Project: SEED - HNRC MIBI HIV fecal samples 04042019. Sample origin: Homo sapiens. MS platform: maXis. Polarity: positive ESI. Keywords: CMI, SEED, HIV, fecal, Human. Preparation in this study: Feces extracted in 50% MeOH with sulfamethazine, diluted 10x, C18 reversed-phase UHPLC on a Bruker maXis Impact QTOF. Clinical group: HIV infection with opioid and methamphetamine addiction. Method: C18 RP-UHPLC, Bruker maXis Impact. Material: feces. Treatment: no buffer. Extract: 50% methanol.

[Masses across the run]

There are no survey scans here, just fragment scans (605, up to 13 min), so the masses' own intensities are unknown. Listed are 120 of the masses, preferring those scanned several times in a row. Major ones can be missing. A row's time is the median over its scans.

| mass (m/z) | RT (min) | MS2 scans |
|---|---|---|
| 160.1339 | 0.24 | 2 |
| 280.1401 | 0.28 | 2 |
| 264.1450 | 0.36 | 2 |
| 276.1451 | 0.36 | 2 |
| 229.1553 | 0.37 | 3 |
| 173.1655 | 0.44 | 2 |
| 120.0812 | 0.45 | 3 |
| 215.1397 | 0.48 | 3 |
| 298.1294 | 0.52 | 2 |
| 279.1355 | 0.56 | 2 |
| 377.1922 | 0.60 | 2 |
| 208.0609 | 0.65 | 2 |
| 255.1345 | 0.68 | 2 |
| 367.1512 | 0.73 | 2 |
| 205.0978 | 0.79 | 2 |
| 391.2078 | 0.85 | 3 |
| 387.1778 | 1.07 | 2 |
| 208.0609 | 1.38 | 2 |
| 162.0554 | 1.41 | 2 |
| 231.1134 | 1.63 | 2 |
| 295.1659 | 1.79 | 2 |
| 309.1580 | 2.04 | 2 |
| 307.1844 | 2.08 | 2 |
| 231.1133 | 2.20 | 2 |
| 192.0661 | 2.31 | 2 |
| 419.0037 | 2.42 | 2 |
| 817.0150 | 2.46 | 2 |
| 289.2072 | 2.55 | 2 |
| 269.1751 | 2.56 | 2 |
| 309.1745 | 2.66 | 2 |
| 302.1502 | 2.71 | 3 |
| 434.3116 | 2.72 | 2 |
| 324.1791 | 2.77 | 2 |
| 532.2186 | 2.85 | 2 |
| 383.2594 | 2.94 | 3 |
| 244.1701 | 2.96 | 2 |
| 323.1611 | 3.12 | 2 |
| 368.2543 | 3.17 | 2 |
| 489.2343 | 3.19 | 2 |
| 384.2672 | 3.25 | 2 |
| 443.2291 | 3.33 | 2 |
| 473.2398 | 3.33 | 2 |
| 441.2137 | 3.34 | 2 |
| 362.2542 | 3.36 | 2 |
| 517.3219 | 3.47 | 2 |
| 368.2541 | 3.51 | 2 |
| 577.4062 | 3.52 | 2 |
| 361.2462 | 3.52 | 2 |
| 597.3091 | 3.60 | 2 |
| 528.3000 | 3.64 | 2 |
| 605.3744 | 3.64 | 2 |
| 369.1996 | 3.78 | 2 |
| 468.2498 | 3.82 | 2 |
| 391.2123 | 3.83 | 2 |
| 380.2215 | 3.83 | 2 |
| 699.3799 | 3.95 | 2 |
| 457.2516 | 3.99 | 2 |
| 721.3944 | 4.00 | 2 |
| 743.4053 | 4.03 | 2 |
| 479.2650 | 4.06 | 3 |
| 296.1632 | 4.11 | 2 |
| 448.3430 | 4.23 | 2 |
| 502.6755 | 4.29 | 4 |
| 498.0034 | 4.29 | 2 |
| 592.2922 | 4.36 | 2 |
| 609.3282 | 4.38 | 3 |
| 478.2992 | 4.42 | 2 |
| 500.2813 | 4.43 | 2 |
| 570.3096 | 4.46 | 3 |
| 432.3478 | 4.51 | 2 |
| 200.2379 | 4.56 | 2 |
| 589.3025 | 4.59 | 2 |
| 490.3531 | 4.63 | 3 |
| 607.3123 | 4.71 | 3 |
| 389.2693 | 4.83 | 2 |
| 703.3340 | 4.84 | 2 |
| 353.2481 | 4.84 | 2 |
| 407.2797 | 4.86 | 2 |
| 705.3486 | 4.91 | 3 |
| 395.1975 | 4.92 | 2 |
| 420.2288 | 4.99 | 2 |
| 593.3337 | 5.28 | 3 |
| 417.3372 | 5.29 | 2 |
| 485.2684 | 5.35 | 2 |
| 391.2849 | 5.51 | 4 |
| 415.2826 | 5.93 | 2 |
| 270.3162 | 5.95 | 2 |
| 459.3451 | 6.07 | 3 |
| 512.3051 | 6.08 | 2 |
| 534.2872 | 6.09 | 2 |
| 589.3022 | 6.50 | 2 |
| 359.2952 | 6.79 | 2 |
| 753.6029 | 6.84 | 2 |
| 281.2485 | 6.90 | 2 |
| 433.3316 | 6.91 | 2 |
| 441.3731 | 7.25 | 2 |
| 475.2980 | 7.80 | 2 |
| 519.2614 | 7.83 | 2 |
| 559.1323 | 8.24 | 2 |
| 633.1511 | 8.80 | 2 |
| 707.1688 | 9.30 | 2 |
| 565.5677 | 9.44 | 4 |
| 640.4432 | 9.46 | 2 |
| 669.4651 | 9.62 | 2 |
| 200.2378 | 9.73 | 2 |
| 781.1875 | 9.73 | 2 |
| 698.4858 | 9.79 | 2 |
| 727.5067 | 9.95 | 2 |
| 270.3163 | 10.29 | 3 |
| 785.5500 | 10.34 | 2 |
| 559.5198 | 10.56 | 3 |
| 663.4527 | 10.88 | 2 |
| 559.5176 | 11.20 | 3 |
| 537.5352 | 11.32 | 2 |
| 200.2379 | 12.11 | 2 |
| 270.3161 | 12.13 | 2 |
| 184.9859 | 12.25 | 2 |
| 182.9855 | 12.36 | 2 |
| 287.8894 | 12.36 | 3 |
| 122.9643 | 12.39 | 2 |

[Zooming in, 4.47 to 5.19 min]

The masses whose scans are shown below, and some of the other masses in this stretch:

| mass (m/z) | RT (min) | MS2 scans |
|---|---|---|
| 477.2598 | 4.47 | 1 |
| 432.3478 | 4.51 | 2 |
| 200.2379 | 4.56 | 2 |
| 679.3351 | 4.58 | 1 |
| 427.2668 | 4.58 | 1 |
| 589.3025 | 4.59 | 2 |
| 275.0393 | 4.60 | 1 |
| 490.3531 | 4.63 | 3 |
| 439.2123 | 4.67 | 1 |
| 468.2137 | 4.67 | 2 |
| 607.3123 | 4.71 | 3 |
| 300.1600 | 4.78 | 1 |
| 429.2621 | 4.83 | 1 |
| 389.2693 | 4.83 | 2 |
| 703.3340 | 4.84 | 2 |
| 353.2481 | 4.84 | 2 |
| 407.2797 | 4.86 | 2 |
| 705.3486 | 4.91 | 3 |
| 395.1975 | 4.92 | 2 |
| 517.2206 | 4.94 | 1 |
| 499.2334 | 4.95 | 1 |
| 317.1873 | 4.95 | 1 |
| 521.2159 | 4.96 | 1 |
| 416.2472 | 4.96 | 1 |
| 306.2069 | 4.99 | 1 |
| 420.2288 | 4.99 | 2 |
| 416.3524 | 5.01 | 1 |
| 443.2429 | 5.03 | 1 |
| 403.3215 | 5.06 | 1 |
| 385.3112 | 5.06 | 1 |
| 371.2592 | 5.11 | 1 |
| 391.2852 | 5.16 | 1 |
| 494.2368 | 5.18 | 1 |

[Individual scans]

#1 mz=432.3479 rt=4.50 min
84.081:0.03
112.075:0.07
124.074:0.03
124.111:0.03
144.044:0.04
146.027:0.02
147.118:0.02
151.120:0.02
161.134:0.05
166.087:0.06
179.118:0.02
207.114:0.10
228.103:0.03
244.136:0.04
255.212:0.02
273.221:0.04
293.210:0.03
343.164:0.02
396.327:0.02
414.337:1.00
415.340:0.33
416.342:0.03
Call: [M+H]+ of C27H45NO3; a weak lead is CC1CNC2C(C)C3C(CC4C5CCC6CC(O)CCC6(C)C5CCC43C)OC2(O)C1 or something close to it. Estimated probability 0.51.
Annotated peaks:
- 414.337 = C27H44NO2+ loss of H2O
- 166.087 = C9H12NO2+
- 161.134 = C12H17+
- 112.075 = C6H10NO+
Possible structures for C27H45NO3 [M+H]+ (probability):
- CC1CNC2C(C)C3C(CC4C5CCC6CC(O)CCC6(C)C5CCC43C)OC2(O)C1: 0.35
- CC1CNC2(CC1O)OC1CC3C4CCC5CC(O)CCC5(C)C4CCC3(C)C1C2C: 0.06
- Peimine, CC1CCC2N(C1)CC1C3CC4C(CC(O)C5CC(O)CCC54C)C3CCC1C2(C)O: 0.03
- other: 0.56

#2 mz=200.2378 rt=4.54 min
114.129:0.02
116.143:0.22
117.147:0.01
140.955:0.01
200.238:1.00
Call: Composition C13H30N+; not identified further. Estimated probability 1.00. Class: Organonitrogen compounds.
Annotated peaks:
- 200.238 = C13H30N+ (precursor)
- 116.143 = C7H18N+ loss of C6H12
- 114.129 = C7H16N+ loss of C6H14

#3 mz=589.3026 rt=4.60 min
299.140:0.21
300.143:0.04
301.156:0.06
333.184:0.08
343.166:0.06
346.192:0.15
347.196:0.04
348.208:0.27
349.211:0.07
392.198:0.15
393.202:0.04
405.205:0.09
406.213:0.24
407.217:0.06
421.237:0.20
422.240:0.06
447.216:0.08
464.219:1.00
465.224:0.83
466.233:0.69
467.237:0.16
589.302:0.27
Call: Ion C33H41N4O6+, likely [M+H]+ of C33H40N4O6; structure open. Estimated probability 0.87. Class: Tetrapyrroles and derivatives.
Annotated peaks:
- 589.302 = C33H41N4O6+ (precursor)
- 466.233 = C26H32N3O5+ loss of C7H9NO
- 465.224 = C26H31N3O5+•
- 464.219 = C26H30N3O5+ loss of C7H11NO
- 406.213 = C24H28N3O3+ loss of C9H13NO3
- 392.198 = C23H26N3O3+ loss of C10H15NO3
- 348.208 = C22H26N3O+
- 346.192 = C22H24N3O+
- 343.166 = C19H23N2O4+
- 301.156 = C17H21N2O3+
- 299.140 = C17H19N2O3+
Possible structures for C33H40N4O6 [M+H]+ (probability):
- CC=C1C(=CC2=NC(=Cc3[nH]c(CC4NC(=O)C(CC)=C4C)c(C)c3CCC(=O)O)C(CCC(=O)O)=C2C)NC(=O)C1C (in silico): 0.13
- other: 0.87

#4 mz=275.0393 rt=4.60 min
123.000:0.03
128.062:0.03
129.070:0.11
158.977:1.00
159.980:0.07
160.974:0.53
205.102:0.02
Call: Tentative composition C16H13Cl2+. Estimated probability 0.65.
Annotated peaks:
- 158.977 = C7H5Cl2+ loss of C9H8
- 129.070 = C10H9+ loss of C6H4Cl2

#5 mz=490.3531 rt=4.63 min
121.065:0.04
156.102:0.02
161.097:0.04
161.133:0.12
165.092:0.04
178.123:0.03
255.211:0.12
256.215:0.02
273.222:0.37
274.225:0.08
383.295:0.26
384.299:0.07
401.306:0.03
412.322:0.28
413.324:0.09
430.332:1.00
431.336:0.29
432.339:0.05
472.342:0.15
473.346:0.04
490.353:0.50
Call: Ion C29H48NO5+, likely [M+H]+ of C29H47NO5; structure open. Estimated probability 0.94. Class: Steroids and steroid derivatives.
Annotated peaks:
- 490.353 = C29H48NO5+ (precursor)
- 472.342 = C29H46NO4+ loss of H2O
- 430.332 = C27H44NO3+ loss of C2H4O2
- 412.322 = C27H42NO2+ loss of C2H6O3
- 383.295 = C26H39O2+ loss of C3H9NO3
- 273.222 = C19H29O+
- 255.211 = C19H27+
- 161.133 = C12H17+
Possible structures for C29H47NO5 [M+H]+ (probability):
- CC(=O)OC1CC(CO)CNC12OC1CC3C4CCC5CC(O)CCC5(C)C4CCC3(C)C1C2C (in silico): 0.15
- CC(=O)OC1CCC2(C)C(CCC3C2CCC2(C)C3CC3OC4(NCC(CO)CC4O)C(C)C32)C1 (in silico): 0.03
- other: 0.82

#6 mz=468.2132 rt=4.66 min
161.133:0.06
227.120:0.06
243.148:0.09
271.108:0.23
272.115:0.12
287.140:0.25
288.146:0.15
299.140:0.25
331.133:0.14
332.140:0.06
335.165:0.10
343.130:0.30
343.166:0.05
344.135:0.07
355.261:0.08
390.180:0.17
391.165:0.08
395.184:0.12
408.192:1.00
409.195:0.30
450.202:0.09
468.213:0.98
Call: Ion C25H30N3O6+, likely [M+H]+ of C25H29N3O6; structure open. Estimated probability 0.97. Class: Tetrapyrroles and derivatives.
Annotated peaks:
- 468.213 = C25H30N3O6+ (precursor)
- 450.202 = C25H28N3O5+ loss of H2O
- 408.192 = C23H26N3O4+ loss of C2H4O2
- 391.165 = C23H23N2O4+ loss of C2H7NO2
- 390.180 = C20H26N2O6+•
- 343.166 = C19H23N2O4+ loss of C6H7NO2
- 343.130 = C18H19N2O5+ loss of C7H11NO
- 335.165 = C22H23O3+ loss of C3H7N3O3
- 332.140 = C20H18N3O2+ loss of C5H12O4
- 331.133 = C22H19O3+ loss of C3H11N3O3
- 299.140 = C17H19N2O3+ loss of C8H11NO3
- 288.146 = C13H22NO6+ loss of C12H8N2
- 287.140 = C16H19N2O3+ loss of C9H11NO3
- 272.115 = C12H18NO6+ loss of C13H12N2
- 271.108 = C15H15N2O3+ loss of C10H15NO3
- 243.148 = C15H19N2O+
- 227.120 = C14H15N2O+
- 161.133 = C12H17+
Possible structures for C25H29N3O6 [M+H]+ (probability):
- CCC1=C(C)C(=Cc2[nH]c(C=C3NC(=O)C(C)=C3CCC(=O)O)c(CCC(=O)O)c2C)NC1=O (in silico): 0.10
- CCC1=C(C)C(=O)NC1=Cc1[nH]c(C=C2NC(=O)C(C)=C2CCC(=O)O)c(CCC(=O)O)c1C (in silico): 0.03
- other: 0.87

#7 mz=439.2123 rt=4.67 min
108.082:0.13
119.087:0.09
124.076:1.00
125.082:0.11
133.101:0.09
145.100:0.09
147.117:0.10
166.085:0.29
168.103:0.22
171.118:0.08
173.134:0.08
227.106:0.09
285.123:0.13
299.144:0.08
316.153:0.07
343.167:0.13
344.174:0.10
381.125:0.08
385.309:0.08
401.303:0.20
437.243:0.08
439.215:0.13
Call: Small ions: 173.134 C13H17+, 171.118 C13H15+, 147.117 C11H15+, 133.101 C10H13+, 125.082 C5H9N4+, 119.087 C9H11+.

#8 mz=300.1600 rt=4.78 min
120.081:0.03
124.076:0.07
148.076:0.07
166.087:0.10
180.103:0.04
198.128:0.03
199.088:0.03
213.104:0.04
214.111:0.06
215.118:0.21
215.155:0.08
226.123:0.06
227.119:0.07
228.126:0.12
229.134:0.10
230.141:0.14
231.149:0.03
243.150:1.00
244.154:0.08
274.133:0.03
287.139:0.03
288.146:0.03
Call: Probably not a sample metabolite as such: calcium adduct ion, CaC12H26N3O3+. Estimated probability 0.52.

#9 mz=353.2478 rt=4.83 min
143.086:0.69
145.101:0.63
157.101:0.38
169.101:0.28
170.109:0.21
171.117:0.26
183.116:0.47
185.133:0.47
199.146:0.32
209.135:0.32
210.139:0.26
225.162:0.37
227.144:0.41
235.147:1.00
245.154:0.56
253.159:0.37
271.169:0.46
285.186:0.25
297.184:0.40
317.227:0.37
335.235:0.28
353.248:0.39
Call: Composition C24H33O2+; not identified further. Estimated probability 1.00. Class: Steroids and steroid derivatives. Possibly formed in the source.
Annotated peaks:
- 353.248 = C24H33O2+ (precursor)
- 317.227 = C24H29+ loss of 2 H2O
- 297.184 = C20H25O2+ loss of C4H8
- 285.186 = C19H25O2+ loss of C5H8
- 271.169 = C18H23O2+ loss of C6H10
- 253.159 = C18H21O+ loss of C6H12O
- 245.154 = C16H21O2+ loss of C8H12
- 235.147 = C18H19+ loss of C6H14O2
- 227.144 = C16H19O+ loss of C8H14O
- 185.133 = C14H17+ loss of C10H16O2
- 171.117 = C13H15+ loss of C11H18O2
- 170.109 = C13H14+•
- 169.101 = C13H13+ loss of C11H20O2
- 157.101 = C12H13+ loss of C12H20O2
- 145.101 = C11H13+
- 143.086 = C11H11+

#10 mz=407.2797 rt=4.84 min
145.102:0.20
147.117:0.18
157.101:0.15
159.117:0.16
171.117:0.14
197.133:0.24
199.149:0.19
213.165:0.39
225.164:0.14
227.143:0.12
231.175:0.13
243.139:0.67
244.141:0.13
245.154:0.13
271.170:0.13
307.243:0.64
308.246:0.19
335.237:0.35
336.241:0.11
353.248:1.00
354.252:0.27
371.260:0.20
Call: [M+H]+, C24H38O5, CC(CCC(=O)O)C1CCC2C3C(O)CC4CC(O)CCC4(C)C3CC(=O)C12C, 3-alpha-7-beta-12-keto [level 2].
Annotated peaks:
- 371.260 = C24H35O3+ loss of 2 H2O
- 353.248 = C24H33O2+ loss of 3 H2O
- 335.237 = C24H31O+
- 307.243 = C23H31+
- 245.154 = C16H21O2+ loss of C8H18O3
- 231.175 = C16H23O+ loss of C8H16O4
- 213.165 = C16H21+ loss of C8H18O5
- 199.149 = C15H19+
- 197.133 = C15H17+
- 171.117 = C13H15+
- 159.117 = C12H15+
- 157.101 = C12H13+
- 147.117 = C11H15+
- 145.102 = C11H13+

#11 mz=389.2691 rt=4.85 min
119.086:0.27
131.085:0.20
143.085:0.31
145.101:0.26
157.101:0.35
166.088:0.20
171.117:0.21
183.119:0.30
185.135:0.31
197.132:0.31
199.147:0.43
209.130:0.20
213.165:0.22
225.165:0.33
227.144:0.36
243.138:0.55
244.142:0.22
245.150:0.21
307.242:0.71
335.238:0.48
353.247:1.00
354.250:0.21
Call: Elutes with scan 10, and together they fit one molecule, C24H38O5, as [M+H]+ there and [M+H-H2O]+ here. The ion is then C24H37O4+.
Annotated peaks:
- 353.247 = C24H33O2+ loss of 2 H2O
- 335.238 = C24H31O+ loss of 3 H2O
- 307.242 = C23H31+
- 243.138 = C16H19O2+ loss of C8H18O2
- 227.144 = C16H19O+ loss of C8H18O3
- 225.165 = C17H21+ loss of C7H16O4
- 213.165 = C16H21+ loss of C8H16O4
- 197.132 = C15H17+ loss of C9H20O4
- 171.117 = C13H15+
- 157.101 = C12H13+
- 145.101 = C11H13+
- 143.085 = C11H11+
- 131.085 = C10H11+
- 119.086 = C9H11+

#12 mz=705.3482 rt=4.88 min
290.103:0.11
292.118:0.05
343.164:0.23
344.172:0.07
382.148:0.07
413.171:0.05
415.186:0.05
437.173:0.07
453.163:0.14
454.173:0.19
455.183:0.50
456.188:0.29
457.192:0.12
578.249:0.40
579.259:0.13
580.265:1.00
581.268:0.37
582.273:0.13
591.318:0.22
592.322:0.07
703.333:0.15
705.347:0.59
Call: Tentative composition C38H49N4O9+. Another ion of the same compound would help confirm this. Estimated probability 0.52.
Annotated peaks:
- 705.347 = C38H49N4O9+ (precursor)
- 591.318 = C33H43N4O6+ loss of C5H6O3
- 580.265 = C31H38N3O8+ loss of C7H11NO
- 579.259 = C33H39O9+ loss of C5H10N4
- 578.249 = C31H36N3O8+ loss of C7H13NO
- 455.183 = C24H27N2O7+
- 454.173 = C24H26N2O7+•
- 453.163 = C19H25N4O9+
- 415.186 = C22H27N2O6+
- 413.171 = C22H25N2O6+
- 344.172 = C16H26NO7+
- 343.164 = C19H23N2O4+
- 292.118 = C15H18NO5+
- 290.103 = C15H16NO5+

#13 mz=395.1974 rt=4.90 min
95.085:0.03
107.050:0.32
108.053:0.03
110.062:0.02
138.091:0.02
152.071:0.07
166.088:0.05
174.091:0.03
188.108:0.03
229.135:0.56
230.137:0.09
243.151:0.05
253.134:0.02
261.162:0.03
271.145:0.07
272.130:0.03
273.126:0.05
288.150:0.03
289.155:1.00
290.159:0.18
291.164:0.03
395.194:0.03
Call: Ion C23H27N2O4+, likely [M+H]+ of C23H26N2O4; structure open. Estimated probability 0.97.
Annotated peaks:
- 395.194 = C23H27N2O4+ (precursor)
- 289.155 = C16H21N2O3+ loss of C7H6O
- 271.145 = C16H19N2O2+ loss of C7H8O2
- 229.135 = C14H17N2O+ loss of C9H10O3
- 166.088 = C9H12NO2+
- 152.071 = C8H10NO2+
- 107.050 = C7H7O+

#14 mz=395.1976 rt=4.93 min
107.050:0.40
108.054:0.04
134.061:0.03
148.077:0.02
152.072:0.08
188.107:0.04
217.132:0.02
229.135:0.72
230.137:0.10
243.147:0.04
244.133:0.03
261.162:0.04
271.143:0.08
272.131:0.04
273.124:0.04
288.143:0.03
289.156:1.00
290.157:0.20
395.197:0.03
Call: Ion C23H27N2O4+, likely [M+H]+ of C23H26N2O4; structure open. Estimated probability 0.97.
Annotated peaks:
- 395.197 = C23H27N2O4+ (precursor)
- 289.156 = C16H21N2O3+ loss of C7H6O
- 273.124 = C15H17N2O3+ loss of C8H10O
- 271.143 = C16H19N2O2+ loss of C7H8O2
- 261.162 = C15H21N2O2+ loss of C8H6O2
- 229.135 = C14H17N2O+ loss of C9H10O3
- 188.107 = C12H14NO+
- 152.072 = C8H10NO2+
- 107.050 = C7H7O+

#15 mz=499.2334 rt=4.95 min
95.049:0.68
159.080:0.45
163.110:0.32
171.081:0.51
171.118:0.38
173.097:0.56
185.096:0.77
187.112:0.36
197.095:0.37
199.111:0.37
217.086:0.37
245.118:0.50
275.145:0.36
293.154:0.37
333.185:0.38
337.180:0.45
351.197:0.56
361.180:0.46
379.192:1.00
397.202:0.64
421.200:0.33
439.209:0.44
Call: Composition C28H35O8+; not identified further. Estimated probability 0.99.
Annotated peaks:
- 421.200 = C26H29O5+ loss of C2H6O3
- 397.202 = C24H29O5+ loss of C4H6O3
- 379.192 = C24H27O4+ loss of C4H8O4
- 361.180 = C24H25O3+ loss of C4H10O5
- 351.197 = C23H27O3+ loss of C5H8O5
- 337.180 = C22H25O3+ loss of C6H10O5
- 333.185 = C23H25O2+ loss of C5H10O6
- 293.154 = C20H21O2+
- 245.118 = C15H17O3+
- 217.086 = C13H13O3+
- 199.111 = C14H15O+
- 187.112 = C13H15O+
- 185.096 = C13H13O+
- 173.097 = C12H13O+
- 171.118 = C13H15+
- 171.081 = C12H11O+
- 159.080 = C11H11O+
- 95.049 = C6H7O+

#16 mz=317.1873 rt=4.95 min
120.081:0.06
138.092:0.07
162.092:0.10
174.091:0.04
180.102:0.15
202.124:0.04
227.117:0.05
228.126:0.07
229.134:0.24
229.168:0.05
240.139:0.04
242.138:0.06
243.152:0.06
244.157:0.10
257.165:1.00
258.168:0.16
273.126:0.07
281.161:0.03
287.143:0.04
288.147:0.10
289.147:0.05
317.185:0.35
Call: Ion C18H25N2O3+, likely [M+H]+ of C18H24N2O3; structure open. Estimated probability 0.97.
Annotated peaks:
- 317.185 = C18H25N2O3+ (precursor)
- 288.147 = C16H20N2O3+•
- 257.165 = C16H21N2O+ loss of C2H4O2
- 244.157 = C15H20N2O+•
- 240.139 = C16H18NO+ loss of C2H7NO2
- 229.134 = C14H17N2O+ loss of C4H8O2
- 227.117 = C14H15N2O+ loss of C4H10O2
- 202.124 = C13H16NO+ loss of C5H9NO2
- 180.102 = C10H14NO2+ loss of C8H11NO
- 174.091 = C11H12NO+ loss of C7H13NO2
- 162.092 = C10H12NO+ loss of C8H13NO2
- 138.092 = C8H12NO+ loss of C10H13NO2
- 120.081 = C8H10N+ loss of C10H15NO3

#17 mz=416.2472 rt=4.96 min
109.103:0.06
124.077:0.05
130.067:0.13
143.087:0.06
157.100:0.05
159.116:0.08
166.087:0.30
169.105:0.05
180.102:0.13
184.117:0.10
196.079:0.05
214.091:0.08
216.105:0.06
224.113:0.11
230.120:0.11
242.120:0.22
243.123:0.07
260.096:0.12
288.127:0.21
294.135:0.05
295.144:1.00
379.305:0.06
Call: Small ions: 159.116 C12H15+, 143.087 C11H11+. Formula candidates: C21H38NO5S+, score 0.39.

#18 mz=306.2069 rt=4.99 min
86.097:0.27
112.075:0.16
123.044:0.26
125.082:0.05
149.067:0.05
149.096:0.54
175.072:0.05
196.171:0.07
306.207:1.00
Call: Composition C18H28NO3+; not identified further. Estimated probability 0.97.
Annotated peaks:
- 306.207 = C18H28NO3+ (precursor)
- 196.171 = C12H22NO+ loss of C6H6O2
- 149.096 = C10H13O+ loss of C8H15NO2
- 123.044 = C7H7O2+ loss of C11H21NO
- 86.097 = C5H12N+

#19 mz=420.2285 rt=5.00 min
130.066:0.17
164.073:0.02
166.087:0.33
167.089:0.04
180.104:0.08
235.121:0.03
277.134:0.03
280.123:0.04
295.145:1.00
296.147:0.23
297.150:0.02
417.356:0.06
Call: Tentative composition C25H30N3O3+. Estimated probability 0.61.
Annotated peaks:
- 295.145 = C18H19N2O2+ loss of C7H11NO
- 166.087 = C9H12NO2+
- 130.066 = C9H8N+

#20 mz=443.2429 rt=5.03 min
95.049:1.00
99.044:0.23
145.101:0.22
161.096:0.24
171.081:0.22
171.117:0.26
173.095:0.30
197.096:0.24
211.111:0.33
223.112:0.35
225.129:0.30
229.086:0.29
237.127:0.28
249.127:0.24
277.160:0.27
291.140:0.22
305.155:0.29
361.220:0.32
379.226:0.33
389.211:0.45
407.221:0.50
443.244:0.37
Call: Composition C26H35O6+; not identified further. Estimated probability 1.00.
Annotated peaks:
- 443.244 = C26H35O6+ (precursor)
- 407.221 = C26H31O4+ loss of 2 H2O
- 389.211 = C26H29O3+ loss of 3 H2O
- 379.226 = C25H31O3+ loss of CH2O2 + H2O
- 277.160 = C20H21O+ loss of C6H14O5
- 249.127 = C18H17O+ loss of C8H18O5
- 237.127 = C17H17O+
- 229.086 = C14H13O3+
- 225.129 = C16H17O+
- 223.112 = C16H15O+
- 211.111 = C15H15O+
- 197.096 = C14H13O+
- 171.117 = C13H15+
- 171.081 = C12H11O+
- 161.096 = C11H13O+
- 99.044 = C5H7O2+
- 95.049 = C6H7O+
Possible structures for C26H34O6 [M+H]+ (probability):
- CC12C(=O)CC3C(C)(C1=CCC2c1ccoc1)C(O)C1OCC2(C)C(O)CC(O)C3(C)C12: 0.18
- CC12CCC3C(C)(C(=O)CC4C(C)(C)C(O)CC(O)C34C)C1=CC(=O)OC2c1ccoc1 (in silico): 0.03
- other: 0.79

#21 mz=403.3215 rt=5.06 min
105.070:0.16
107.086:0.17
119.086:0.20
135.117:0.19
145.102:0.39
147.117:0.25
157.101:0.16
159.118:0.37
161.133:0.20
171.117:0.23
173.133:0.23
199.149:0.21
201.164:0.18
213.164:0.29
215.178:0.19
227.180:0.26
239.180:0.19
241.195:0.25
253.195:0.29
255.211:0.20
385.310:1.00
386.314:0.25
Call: [M+H-2H2O]+ of C26H46O5; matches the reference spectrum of CC(CCC(O)CCO)C1CCC2C3C(O)CC4CC(O)CCC4(C)C3CC(O)C12C.
Annotated peaks:
- 385.310 = C26H41O2+ loss of H2O
- 255.211 = C19H27+ loss of C7H16O3
- 241.195 = C18H25+ loss of C8H18O3
- 227.180 = C17H23+ loss of C9H20O3
- 213.164 = C16H21+ loss of C10H22O3
- 201.164 = C15H21+
- 199.149 = C15H19+
- 173.133 = C13H17+
- 171.117 = C13H15+
- 161.133 = C12H17+
- 159.118 = C12H15+
- 147.117 = C11H15+
- 145.102 = C11H13+
- 135.117 = C10H15+
- 119.086 = C9H11+
- 107.086 = C8H11+
- 105.070 = C8H9+

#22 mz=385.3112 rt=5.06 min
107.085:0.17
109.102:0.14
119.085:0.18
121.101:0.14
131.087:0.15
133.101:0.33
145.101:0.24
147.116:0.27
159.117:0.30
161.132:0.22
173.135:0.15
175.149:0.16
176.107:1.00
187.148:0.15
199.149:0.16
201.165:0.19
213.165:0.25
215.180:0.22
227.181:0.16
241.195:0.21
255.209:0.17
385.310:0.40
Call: Composition C26H41O2+; not identified further. Estimated probability 1.00. Class: Steroids and steroid derivatives.
Annotated peaks:
- 385.310 = C26H41O2+ (precursor)
- 241.195 = C18H25+ loss of C8H16O2
- 215.180 = C16H23+ loss of C10H18O2
- 213.165 = C16H21+ loss of C10H20O2
- 201.165 = C15H21+ loss of C11H20O2
- 199.149 = C15H19+ loss of C11H22O2
- 187.148 = C14H19+ loss of C12H22O2
- 175.149 = C13H19+
- 159.117 = C12H15+
- 145.101 = C11H13+
- 133.101 = C10H13+
- 121.101 = C9H13+
- 119.085 = C9H11+
- 109.102 = C8H13+
- 107.085 = C8H11+

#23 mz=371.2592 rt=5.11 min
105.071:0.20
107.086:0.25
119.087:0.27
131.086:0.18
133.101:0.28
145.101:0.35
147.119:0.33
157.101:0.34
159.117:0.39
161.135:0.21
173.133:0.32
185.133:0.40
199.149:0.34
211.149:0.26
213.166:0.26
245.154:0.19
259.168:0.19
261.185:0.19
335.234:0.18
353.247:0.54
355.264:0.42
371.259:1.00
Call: Composition C24H35O3+; not identified further. Estimated probability 0.99.
Annotated peaks:
- 371.259 = C24H35O3+ (precursor)
- 353.247 = C24H33O2+ loss of H2O
- 261.185 = C17H25O2+ loss of C7H10O
- 245.154 = C16H21O2+ loss of C8H14O
- 211.149 = C16H19+ loss of C8H16O3
- 199.149 = C15H19+ loss of C9H16O3
- 185.133 = C14H17+ loss of C10H18O3
- 173.133 = C13H17+ loss of C11H18O3
- 159.117 = C12H15+
- 157.101 = C12H13+
- 145.101 = C11H13+
- 133.101 = C10H13+
- 131.086 = C10H11+
- 119.087 = C9H11+
- 107.086 = C8H11+
- 105.071 = C8H9+

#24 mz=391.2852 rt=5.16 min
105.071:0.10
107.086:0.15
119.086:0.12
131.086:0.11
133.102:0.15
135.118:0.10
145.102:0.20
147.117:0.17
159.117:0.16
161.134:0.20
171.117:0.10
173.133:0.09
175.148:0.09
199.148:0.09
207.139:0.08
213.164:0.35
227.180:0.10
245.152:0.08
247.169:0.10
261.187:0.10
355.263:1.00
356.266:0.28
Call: cholic acid, C24H40O5, [M+H-H2O]+, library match (level 2). SMILES CC(CCC(=O)O)C1CCC2C3C(O)CC4CC(O)CCC4(C)C3CC(O)C12C.
Annotated peaks:
- 355.263 = C24H35O2+ loss of 2 H2O
- 261.187 = C17H25O2+ loss of C7H14O2
- 247.169 = C16H23O2+ loss of C8H16O2
- 227.180 = C17H23+ loss of C7H16O4
- 213.164 = C16H21+ loss of C8H18O4
- 207.139 = C13H19O2+ loss of C11H20O2
- 199.148 = C15H19+ loss of C9H20O4
- 175.148 = C13H19+
- 173.133 = C13H17+
- 171.117 = C13H15+
- 161.134 = C12H17+
- 159.117 = C12H15+
- 147.117 = C11H15+
- 145.102 = C11H13+
- 135.118 = C10H15+
- 133.102 = C10H13+
- 131.086 = C10H11+
- 119.086 = C9H11+
- 107.086 = C8H11+
- 105.071 = C8H9+

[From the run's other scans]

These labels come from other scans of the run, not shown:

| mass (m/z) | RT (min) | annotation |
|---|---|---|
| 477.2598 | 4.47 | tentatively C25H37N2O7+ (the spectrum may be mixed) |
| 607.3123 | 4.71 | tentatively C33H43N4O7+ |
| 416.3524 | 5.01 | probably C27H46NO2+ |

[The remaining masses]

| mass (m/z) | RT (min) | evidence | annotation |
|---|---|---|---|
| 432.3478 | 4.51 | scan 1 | tentatively CC1CNC2C(C)C3C(CC4C5CCC6CC(O)CCC6(C)C5CCC43C)OC2(O)C1 or an isomer, C27H45NO3 [M+H]+ |
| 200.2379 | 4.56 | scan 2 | C13H30N+ |
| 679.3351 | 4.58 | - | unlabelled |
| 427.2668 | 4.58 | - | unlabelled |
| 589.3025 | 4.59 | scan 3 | probably C33H40N4O6 [M+H]+ |
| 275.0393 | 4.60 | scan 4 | tentatively C16H13Cl2+ |
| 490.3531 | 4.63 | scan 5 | probably C29H47NO5 [M+H]+ |
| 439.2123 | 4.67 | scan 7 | unlabelled |
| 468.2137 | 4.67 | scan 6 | probably C25H29N3O6 [M+H]+ |
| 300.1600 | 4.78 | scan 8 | probably a calcium adduct ion |
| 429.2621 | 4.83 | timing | probably [M+Na]+ of the molecule that gives 407.2797 (putatively 3-alpha-7-beta-12-keto) |
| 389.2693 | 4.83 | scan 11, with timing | probably [M+H-H2O]+ of the molecule that gives 407.2797 (putatively 3-alpha-7-beta-12-keto) |
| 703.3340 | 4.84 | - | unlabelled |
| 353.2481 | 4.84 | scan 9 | C24H33O2+ |
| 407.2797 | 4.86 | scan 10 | putatively 3-alpha-7-beta-12-keto, C24H38O5 [M+H]+ |
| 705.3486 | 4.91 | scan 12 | tentatively C38H49N4O9+ |
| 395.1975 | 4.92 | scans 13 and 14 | probably C23H26N2O4 [M+H]+ |
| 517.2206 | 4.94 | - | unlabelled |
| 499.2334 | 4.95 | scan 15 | C28H35O8+ |
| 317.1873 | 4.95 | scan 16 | probably C18H24N2O3 [M+H]+ |
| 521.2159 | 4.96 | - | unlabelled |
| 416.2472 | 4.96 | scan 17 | unlabelled |
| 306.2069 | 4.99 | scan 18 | C18H28NO3+ |
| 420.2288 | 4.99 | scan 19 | tentatively C25H30N3O3+ |
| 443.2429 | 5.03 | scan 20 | C26H35O6+ |
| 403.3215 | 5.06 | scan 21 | putatively CC(CCC(O)CCO)C1CCC2C3C(O)CC4CC(O)CCC4(C)C3CC(O)C12C, C26H46O5 [M+H-2H2O]+ |
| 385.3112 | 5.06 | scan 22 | C26H41O2+ |
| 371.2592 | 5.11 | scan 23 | C24H35O3+ |
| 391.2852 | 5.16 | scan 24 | putatively cholic acid, C24H40O5 [M+H-H2O]+ |
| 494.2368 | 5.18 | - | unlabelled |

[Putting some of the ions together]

- At 4.86 min, 3 masses probably come from one molecule, putatively 3-alpha-7-beta-12-keto (C24H38O5): 407.2797 [M+H]+, 429.2621 [M+Na]+ and 389.2693 [M+H-H2O]+.